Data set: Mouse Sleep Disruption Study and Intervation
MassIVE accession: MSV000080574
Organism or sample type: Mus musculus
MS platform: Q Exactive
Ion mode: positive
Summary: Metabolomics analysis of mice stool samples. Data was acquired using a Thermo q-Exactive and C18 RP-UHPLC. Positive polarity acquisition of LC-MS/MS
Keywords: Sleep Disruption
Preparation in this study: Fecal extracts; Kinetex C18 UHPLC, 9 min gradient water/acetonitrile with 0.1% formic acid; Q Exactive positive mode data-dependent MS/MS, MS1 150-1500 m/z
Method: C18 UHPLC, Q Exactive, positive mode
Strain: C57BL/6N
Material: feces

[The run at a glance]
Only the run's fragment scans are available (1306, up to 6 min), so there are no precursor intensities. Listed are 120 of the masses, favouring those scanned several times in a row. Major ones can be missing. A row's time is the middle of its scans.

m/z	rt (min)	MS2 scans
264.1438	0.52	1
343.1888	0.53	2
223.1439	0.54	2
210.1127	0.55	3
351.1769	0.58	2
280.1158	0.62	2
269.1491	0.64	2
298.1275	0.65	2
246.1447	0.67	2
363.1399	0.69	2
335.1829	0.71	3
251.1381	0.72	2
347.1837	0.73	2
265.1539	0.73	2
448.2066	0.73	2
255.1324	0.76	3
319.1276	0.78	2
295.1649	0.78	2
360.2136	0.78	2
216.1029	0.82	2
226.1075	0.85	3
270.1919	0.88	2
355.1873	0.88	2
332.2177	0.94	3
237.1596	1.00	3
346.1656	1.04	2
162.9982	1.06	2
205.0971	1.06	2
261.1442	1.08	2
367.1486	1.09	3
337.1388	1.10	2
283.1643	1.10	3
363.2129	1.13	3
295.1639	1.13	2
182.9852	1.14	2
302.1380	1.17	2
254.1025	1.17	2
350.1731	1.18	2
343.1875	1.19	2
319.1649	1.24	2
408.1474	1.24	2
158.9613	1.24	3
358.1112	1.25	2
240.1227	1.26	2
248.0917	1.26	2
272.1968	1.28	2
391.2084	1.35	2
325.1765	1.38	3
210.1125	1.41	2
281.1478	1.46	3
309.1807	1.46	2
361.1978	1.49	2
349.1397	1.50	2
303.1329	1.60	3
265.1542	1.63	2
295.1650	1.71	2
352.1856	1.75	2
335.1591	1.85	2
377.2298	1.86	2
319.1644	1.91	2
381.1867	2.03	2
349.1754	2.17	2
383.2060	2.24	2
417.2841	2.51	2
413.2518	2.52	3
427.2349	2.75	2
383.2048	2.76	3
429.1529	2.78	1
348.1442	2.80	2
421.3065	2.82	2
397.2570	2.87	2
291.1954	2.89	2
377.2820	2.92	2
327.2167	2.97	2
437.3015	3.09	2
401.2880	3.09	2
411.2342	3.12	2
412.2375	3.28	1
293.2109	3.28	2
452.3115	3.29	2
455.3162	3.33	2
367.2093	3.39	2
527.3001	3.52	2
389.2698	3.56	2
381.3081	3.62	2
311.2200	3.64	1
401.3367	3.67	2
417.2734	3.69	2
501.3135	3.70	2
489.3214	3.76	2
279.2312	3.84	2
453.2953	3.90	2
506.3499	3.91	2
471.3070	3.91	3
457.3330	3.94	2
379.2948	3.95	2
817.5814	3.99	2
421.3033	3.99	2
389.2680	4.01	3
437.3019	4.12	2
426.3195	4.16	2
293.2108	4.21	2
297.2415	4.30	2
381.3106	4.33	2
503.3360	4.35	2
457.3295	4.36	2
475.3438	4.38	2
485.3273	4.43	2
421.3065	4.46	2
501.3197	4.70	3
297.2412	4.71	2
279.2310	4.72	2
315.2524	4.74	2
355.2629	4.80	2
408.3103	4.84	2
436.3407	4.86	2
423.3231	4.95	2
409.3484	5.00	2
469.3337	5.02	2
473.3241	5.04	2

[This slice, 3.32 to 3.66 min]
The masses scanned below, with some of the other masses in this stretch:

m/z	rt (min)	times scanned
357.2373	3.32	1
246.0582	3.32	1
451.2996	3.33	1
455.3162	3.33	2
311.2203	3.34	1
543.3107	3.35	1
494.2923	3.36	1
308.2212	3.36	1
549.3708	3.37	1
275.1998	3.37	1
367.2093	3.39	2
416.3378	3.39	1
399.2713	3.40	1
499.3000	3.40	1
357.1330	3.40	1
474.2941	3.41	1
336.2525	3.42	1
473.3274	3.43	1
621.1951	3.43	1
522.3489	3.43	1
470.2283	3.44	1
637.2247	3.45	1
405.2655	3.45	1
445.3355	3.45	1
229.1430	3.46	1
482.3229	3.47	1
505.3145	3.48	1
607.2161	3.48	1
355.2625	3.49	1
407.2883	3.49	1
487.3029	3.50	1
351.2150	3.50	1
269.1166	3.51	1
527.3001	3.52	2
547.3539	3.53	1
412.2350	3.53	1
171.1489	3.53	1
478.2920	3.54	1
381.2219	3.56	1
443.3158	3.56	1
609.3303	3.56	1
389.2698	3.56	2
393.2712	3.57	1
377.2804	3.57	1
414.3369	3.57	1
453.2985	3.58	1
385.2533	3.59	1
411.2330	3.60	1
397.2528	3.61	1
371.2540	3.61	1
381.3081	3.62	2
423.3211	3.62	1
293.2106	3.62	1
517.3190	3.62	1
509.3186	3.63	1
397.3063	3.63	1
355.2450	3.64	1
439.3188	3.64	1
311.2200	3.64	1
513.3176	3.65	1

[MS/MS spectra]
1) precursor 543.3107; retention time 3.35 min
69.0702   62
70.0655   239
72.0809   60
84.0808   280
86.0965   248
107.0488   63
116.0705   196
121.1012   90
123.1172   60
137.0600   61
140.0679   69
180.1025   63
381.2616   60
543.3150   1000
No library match. Candidate ion formulas, none certain: C27H47N2O7S+, score 0.22; C23H47N2O12+, score 0.09. Fragments with one fitting formula: 123.1172 C9H15+, 121.1012 C9H13+, 116.0705 C5H10NO2+, 86.0965 C5H12N+, 84.0808 C5H10N+, 72.0809 C4H10N+, 70.0655 C4H8N+, 69.0702 C5H9+.

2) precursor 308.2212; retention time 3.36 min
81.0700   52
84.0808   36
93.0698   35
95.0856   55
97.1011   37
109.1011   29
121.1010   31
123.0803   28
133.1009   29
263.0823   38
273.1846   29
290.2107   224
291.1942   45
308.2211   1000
Ion formula C18H30NO3+; adduct and structure open.
Annotated peaks: 81.0700 C6H9+; 93.0698 C7H9+; 95.0856 C7H11+; 97.1011 C7H13+; 109.1011 C8H13+; 121.1010 C9H13+; 123.0803 C8H11O+; 133.1009 C10H13+; 273.1846 C18H25O2+; 290.2107 C18H28NO2+; 291.1942 C18H27O3+; 308.2211 C18H30NO3+ (precursor)

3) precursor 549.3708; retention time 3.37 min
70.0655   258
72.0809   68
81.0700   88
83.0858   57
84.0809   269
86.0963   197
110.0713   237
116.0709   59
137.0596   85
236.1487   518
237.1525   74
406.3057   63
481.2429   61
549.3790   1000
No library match. Formula: undetermined. Fragments with one fitting formula: 116.0709 C5H10NO2+, 86.0963 C5H12N+, 84.0809 C5H10N+, 83.0858 C6H11+, 81.0700 C6H9+, 72.0809 C4H10N+, 70.0655 C4H8N+.

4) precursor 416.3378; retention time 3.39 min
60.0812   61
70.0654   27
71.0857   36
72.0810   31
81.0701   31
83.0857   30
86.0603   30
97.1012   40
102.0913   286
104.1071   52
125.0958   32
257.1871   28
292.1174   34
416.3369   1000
Ion formula probably C23H46NO5+. This scan alone may not settle the call.
Annotated peaks: 60.0812 C3H10N+; 70.0654 C4H8N+; 71.0857 C5H11+; 72.0810 C4H10N+; 81.0701 C6H9+; 83.0857 C6H11+; 86.0603 C4H8NO+; 97.1012 C7H13+; 102.0913 C5H12NO+; 104.1071 C5H14NO+; 125.0958 C8H13O+; 416.3369 C23H46NO5+ (precursor)

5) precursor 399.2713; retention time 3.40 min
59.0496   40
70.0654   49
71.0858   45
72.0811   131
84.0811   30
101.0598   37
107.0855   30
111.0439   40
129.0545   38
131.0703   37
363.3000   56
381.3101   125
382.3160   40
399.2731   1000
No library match. Formula: undetermined. Fragments with one fitting formula: 107.0855 C8H11+, 84.0811 C5H10N+, 72.0811 C4H10N+, 71.0858 C5H11+, 70.0654 C4H8N+, 59.0496 C3H7O+.

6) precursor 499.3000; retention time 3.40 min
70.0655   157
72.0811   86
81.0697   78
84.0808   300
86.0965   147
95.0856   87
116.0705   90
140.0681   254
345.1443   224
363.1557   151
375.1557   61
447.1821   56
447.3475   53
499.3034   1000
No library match. Formula: undetermined. Fragments with one fitting formula: 116.0705 C5H10NO2+, 95.0856 C7H11+, 86.0965 C5H12N+, 84.0808 C5H10N+, 81.0697 C6H9+, 72.0811 C4H10N+, 70.0655 C4H8N+.

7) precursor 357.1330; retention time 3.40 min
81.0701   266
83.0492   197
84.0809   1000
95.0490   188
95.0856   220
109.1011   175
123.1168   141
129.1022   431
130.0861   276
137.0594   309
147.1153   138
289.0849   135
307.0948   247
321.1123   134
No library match. Formula: undetermined. Losses from the precursor: 2 H2O to 321.1123. Fragments with one fitting formula: 123.1168 C9H15+, 109.1011 C8H13+, 95.0856 C7H11+, 84.0809 C5H10N+, 81.0701 C6H9+.

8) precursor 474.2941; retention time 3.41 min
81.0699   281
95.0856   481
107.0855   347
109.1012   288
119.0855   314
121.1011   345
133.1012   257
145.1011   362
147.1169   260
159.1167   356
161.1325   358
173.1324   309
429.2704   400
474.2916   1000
C24H41N3NaO5+; most likely C24H41N3O5 as [M+Na]+. No structure assigned. Another ion of the same compound would help confirm this.
Annotated peaks: 81.0699 C6H9+; 95.0856 C7H11+; 107.0855 C8H11+; 109.1012 C8H13+; 119.0855 C9H11+; 121.1011 C9H13+; 133.1012 C10H13+; 145.1011 C11H13+; 147.1169 C11H15+; 159.1167 C12H15+; 161.1325 C12H17+; 173.1324 C13H17+; 429.2704 C23H38N2NaO4+; 474.2916 C24H41N3NaO5+ (precursor)

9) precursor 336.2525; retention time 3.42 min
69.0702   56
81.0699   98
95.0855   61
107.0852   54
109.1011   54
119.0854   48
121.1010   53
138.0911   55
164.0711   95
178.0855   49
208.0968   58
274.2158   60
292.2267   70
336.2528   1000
Ion formula C20H34NO3+; adduct and structure open.
Annotated peaks: 69.0702 C5H9+; 81.0699 C6H9+; 95.0855 C7H11+; 107.0852 C8H11+; 109.1011 C8H13+; 119.0854 C9H11+; 121.1010 C9H13+; 164.0711 C9H10NO2+; 178.0855 C10H12NO2+; 208.0968 C11H14NO3+; 274.2158 C18H28NO+; 292.2267 C18H30NO2+; 336.2528 C20H34NO3+ (precursor)

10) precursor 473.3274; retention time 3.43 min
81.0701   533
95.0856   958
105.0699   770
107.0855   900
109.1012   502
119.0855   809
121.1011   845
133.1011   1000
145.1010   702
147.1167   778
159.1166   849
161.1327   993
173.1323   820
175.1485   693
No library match. Formula: undetermined. Fragments with one fitting formula: 173.1323 C13H17+, 161.1327 C12H17+, 159.1166 C12H15+, 147.1167 C11H15+, 145.1010 C11H13+, 133.1011 C10H13+, 121.1011 C9H13+, 119.0855 C9H11+, 109.1012 C8H13+, 107.0855 C8H11+, 105.0699 C8H9+, 95.0856 C7H11+, 81.0701 C6H9+.

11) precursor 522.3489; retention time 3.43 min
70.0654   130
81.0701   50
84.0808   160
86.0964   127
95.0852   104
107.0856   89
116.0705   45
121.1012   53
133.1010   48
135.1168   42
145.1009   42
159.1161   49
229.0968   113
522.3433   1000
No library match. Formula: undetermined. Fragments with one fitting formula: 159.1161 C12H15+, 145.1009 C11H13+, 135.1168 C10H15+, 133.1010 C10H13+, 121.1012 C9H13+, 116.0705 C5H10NO2+, 107.0856 C8H11+, 95.0852 C7H11+, 86.0964 C5H12N+, 84.0808 C5H10N+, 81.0701 C6H9+, 70.0654 C4H8N+.

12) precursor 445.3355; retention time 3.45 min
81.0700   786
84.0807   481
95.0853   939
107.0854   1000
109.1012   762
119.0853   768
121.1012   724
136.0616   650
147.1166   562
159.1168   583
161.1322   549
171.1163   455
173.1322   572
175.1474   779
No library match. Candidate ion formulas, none certain: C28H46ClN2+, score 0.08. Fragments with one fitting formula: 173.1322 C13H17+, 171.1163 C13H15+, 161.1322 C12H17+, 159.1168 C12H15+, 147.1166 C11H15+, 121.1012 C9H13+, 119.0853 C9H11+, 109.1012 C8H13+, 107.0854 C8H11+, 95.0853 C7H11+, 84.0807 C5H10N+, 81.0700 C6H9+.

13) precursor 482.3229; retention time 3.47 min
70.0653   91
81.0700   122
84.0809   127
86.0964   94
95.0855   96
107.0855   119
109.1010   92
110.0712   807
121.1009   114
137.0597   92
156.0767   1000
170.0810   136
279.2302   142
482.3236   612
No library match. Formula: undetermined. Fragments with one fitting formula: 121.1009 C9H13+, 109.1010 C8H13+, 107.0855 C8H11+, 95.0855 C7H11+, 86.0964 C5H12N+, 84.0809 C5H10N+, 81.0700 C6H9+, 70.0653 C4H8N+.

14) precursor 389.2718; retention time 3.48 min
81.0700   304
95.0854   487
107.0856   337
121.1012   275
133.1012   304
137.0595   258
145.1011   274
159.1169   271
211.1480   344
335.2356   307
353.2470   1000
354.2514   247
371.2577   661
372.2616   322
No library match. Formula: undetermined. Fragments with one fitting formula: 159.1169 C12H15+, 145.1011 C11H13+, 133.1012 C10H13+, 121.1012 C9H13+, 107.0856 C8H11+, 95.0854 C7H11+, 81.0700 C6H9+.

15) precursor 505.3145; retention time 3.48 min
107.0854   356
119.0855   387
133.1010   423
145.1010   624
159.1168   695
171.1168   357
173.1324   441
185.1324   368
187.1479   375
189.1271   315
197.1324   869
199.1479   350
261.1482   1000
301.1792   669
C29H45O7+; most likely C29H44O7 as [M+H]+. No structure assigned.
Annotated peaks: 107.0854 C8H11+; 119.0855 C9H11+; 133.1010 C10H13+; 145.1010 C11H13+; 159.1168 C12H15+; 171.1168 C13H15+; 173.1324 C13H17+; 185.1324 C14H17+; 187.1479 C14H19+; 189.1271 C13H17O+; 197.1324 C15H17+; 199.1479 C15H19+; 261.1482 C16H21O3+; 301.1792 C19H25O3+
Ranked candidates for C29H44O7 [M+H]+: COC(=O)CCC(C)C1CCC2C3C(OC(C)=O)CC4CC(OC(C)=O)CCC4(C)C3CC(=O)C12C: 0.05; COC(=O)CCC(C)C1CCC2C3C(OC(C)=O)CC4C(OC(C)=O)C(=O)CCC4(C)C3CCC12C: 0.04; COC(=O)CCC(C)C1CCC2C3CCC4CC(OC(C)=O)CCC4(C)C3C(=O)C(OC(C)=O)C12C: 0.04; other: 0.87

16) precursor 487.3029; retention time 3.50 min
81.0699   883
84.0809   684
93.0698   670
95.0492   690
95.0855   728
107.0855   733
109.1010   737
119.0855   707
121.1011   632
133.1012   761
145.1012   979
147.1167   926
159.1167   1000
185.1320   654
Elutes with scan 15, and the two masses fit one molecule, C29H44O7, as [M+H]+ there and [M+H-H2O]+ here. Without that clue: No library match. Formula: undetermined. Fragments with one fitting formula: 159.1167 C12H15+, 147.1167 C11H15+, 145.1012 C11H13+, 133.1012 C10H13+, 121.1011 C9H13+, 119.0855 C9H11+, 109.1010 C8H13+, 107.0855 C8H11+, 95.0855 C7H11+, 93.0698 C7H9+, 84.0809 C5H10N+, 81.0699 C6H9+.

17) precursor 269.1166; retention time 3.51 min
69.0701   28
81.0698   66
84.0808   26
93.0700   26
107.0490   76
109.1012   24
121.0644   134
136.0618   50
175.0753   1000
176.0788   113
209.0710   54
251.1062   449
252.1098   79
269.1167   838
Ion formula C17H17O3+; adduct and structure open.
Annotated peaks: 81.0698 C6H9+; 107.0490 C7H7O+; 121.0644 C8H9O+; 175.0753 C11H11O2+; 251.1062 C17H15O2+; 269.1167 C17H17O3+ (precursor)

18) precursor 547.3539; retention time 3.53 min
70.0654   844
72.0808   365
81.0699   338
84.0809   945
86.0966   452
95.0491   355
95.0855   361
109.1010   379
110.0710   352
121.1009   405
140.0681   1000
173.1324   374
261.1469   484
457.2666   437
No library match. Formula: undetermined. Fragments with one fitting formula: 173.1324 C13H17+, 121.1009 C9H13+, 110.0710 C5H8N3+, 109.1010 C8H13+, 95.0855 C7H11+, 86.0966 C5H12N+, 84.0809 C5H10N+, 81.0699 C6H9+, 72.0808 C4H10N+, 70.0654 C4H8N+.

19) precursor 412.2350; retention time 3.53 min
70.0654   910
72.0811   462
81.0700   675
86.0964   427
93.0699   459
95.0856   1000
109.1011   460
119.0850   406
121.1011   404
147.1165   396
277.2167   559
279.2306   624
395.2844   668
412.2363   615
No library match. Formula: undetermined. Fragments with one fitting formula: 147.1165 C11H15+, 121.1011 C9H13+, 119.0850 C9H11+, 109.1011 C8H13+, 95.0856 C7H11+, 93.0699 C7H9+, 86.0964 C5H12N+, 81.0700 C6H9+, 72.0811 C4H10N+, 70.0654 C4H8N+.

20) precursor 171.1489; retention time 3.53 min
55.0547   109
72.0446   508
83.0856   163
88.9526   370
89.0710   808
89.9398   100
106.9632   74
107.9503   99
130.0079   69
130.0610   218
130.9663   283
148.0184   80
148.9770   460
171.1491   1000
Ion formula C9H19N2O+; adduct and structure open.
Annotated peaks: 55.0547 C4H7+; 72.0446 C3H6NO+; 83.0856 C6H11+; 89.0710 C3H9N2O+; 171.1491 C9H19N2O+ (precursor)
Ranked candidates for C9H18N2O [M+H]+: 3-Cyclohexyl-1,1-dimethylurea, CN(C)C(=O)NC1CCCCC1: 0.37; other: 0.63

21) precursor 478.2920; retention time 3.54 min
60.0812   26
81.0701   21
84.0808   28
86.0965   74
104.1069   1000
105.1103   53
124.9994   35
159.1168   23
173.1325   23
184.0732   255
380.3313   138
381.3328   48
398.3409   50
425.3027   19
C23H45NO7P+; most likely C23H44NO7P as [M+H]+. No structure assigned. Class: Glycerophospholipids.
Annotated peaks: 86.0965 C5H12N+; 104.1069 C5H14NO+; 184.0732 C5H15NO4P+

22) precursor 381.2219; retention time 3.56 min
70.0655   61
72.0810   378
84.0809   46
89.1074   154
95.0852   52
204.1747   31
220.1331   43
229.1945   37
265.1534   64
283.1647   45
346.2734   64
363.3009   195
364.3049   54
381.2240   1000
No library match. Formula: undetermined. Fragments with one fitting formula: 95.0852 C7H11+, 89.1074 C4H13N2+, 84.0809 C5H10N+, 72.0810 C4H10N+, 70.0655 C4H8N+.

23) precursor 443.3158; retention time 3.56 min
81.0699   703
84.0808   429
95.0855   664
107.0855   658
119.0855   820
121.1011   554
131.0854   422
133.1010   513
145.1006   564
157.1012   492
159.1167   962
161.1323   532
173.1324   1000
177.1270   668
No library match. Candidate ion formulas, none certain: C29H39N4+, score 0.13. Fragments with one fitting formula: 173.1324 C13H17+, 161.1323 C12H17+, 159.1167 C12H15+, 157.1012 C12H13+, 145.1006 C11H13+, 133.1010 C10H13+, 131.0854 C10H11+, 121.1011 C9H13+, 119.0855 C9H11+, 107.0855 C8H11+, 95.0855 C7H11+, 84.0808 C5H10N+, 81.0699 C6H9+.

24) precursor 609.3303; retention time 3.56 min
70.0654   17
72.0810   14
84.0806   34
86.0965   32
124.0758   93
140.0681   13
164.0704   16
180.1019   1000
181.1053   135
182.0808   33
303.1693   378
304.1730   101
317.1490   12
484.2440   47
C33H45N4O7+; most likely C33H44N4O7 as [M+H]+. No structure assigned. Class: Tetrapyrroles and derivatives.
Annotated peaks: 124.0758 C7H10NO+; 180.1019 C10H14NO2+; 303.1693 C17H23N2O3+; 484.2440 C26H34N3O6+

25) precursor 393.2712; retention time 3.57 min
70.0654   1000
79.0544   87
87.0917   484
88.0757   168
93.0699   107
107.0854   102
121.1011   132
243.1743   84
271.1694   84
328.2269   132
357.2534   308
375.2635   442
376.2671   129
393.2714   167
C22H37N2O4+; most likely C22H36N2O4 as [M+H]+. No structure assigned.
Annotated peaks: 70.0654 C4H8N+; 79.0544 C6H7+; 87.0917 C4H11N2+; 88.0757 C4H10NO+; 93.0699 C7H9+; 107.0854 C8H11+; 121.1011 C9H13+; 243.1743 C17H23O+; 328.2269 C21H30NO2+; 357.2534 C22H33N2O2+; 375.2635 C22H35N2O3+; 393.2714 C22H37N2O4+ (precursor)

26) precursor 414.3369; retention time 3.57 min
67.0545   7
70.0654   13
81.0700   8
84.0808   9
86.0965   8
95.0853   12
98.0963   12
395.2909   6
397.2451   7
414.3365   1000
Ion formula probably C27H44NO2+.
Annotated peaks: 67.0545 C5H7+; 70.0654 C4H8N+; 81.0700 C6H9+; 84.0808 C5H10N+; 86.0965 C5H12N+; 95.0853 C7H11+; 98.0963 C6H12N+; 414.3365 C27H44NO2+ (precursor)
Ranked candidates for C27H43NO2 [M+H]+: Ebeiedinone, CC1CCC2C(C)C3CCC4C(CC5C4CC(=O)C4CC(O)CCC45C)C3CN2C1: 0.17; CC1CCC(C(C)C2CC(=O)C3=C4CCC5CC(O)CCC5(C)C4CCC32C)NC1: 0.09; CC1CC2(CCC3C1CC1C3CCC3CC(=O)CCC31C)OC1CCCNC1C2C: 0.08; other: 0.66

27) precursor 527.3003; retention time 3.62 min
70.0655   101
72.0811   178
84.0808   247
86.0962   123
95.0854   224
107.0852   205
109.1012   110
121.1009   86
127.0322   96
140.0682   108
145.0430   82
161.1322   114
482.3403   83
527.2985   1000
Comes out with scan 15, and the two masses fit one molecule, C29H44O7, as [M+H]+ there and [M+Na]+ here. Going by this scan only: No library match. Formula: undetermined. Fragments with one fitting formula: 161.1322 C12H17+, 121.1009 C9H13+, 109.1012 C8H13+, 107.0852 C8H11+, 95.0854 C7H11+, 86.0962 C5H12N+, 84.0808 C5H10N+, 72.0811 C4H10N+, 70.0655 C4H8N+.

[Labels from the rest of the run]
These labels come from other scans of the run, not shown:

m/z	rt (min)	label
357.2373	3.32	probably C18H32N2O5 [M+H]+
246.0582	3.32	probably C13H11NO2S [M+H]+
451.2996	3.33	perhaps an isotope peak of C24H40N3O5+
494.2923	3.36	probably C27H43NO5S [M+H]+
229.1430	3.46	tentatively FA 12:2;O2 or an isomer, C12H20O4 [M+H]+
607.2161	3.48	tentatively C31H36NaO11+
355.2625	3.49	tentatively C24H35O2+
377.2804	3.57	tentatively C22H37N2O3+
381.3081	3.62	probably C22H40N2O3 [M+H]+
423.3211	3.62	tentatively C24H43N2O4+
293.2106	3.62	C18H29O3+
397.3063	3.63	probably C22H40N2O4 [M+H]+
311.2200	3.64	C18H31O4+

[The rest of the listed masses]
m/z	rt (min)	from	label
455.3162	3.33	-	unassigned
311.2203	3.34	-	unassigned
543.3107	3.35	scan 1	unassigned
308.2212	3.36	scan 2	C18H30NO3+
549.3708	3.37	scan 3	unassigned
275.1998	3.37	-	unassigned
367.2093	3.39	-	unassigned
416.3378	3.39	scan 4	tentatively C23H46NO5+
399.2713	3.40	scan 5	unassigned
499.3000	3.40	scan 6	unassigned
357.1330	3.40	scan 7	unassigned
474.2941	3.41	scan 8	probably C24H41N3O5 [M+Na]+
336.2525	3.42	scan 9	C20H34NO3+
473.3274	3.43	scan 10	unassigned
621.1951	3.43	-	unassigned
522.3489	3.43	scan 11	unassigned
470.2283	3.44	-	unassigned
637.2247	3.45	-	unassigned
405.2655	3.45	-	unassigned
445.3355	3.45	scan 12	unassigned
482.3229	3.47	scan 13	unassigned
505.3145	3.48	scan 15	probably C29H44O7 [M+H]+
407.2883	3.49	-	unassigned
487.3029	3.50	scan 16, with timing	probably [M+H-H2O]+ of the molecule that gives 505.3145 (C29H44O7)
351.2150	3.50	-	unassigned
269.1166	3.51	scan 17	C17H17O3+
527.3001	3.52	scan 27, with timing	probably [M+Na]+ of the molecule that gives 505.3145 (C29H44O7)
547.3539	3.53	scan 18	unassigned
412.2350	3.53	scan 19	unassigned
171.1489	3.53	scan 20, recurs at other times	C9H19N2O+ (perhaps background, or a peak's tail)
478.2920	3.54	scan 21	probably C23H44NO7P [M+H]+
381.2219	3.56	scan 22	unassigned
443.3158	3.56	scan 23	unassigned
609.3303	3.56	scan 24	probably C33H44N4O7 [M+H]+
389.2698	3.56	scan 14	unassigned
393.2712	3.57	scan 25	probably C22H36N2O4 [M+H]+
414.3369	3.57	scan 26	tentatively C27H44NO2+
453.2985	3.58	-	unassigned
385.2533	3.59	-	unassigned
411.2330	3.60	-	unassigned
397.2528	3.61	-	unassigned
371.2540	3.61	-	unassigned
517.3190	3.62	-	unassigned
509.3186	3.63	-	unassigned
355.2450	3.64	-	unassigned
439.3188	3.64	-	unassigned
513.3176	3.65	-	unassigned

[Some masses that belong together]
- At 3.48 min, 3 masses probably come from one molecule, C29H44O7: 505.3145 [M+H]+, 527.3001 [M+Na]+ and 487.3029 [M+H-H2O]+.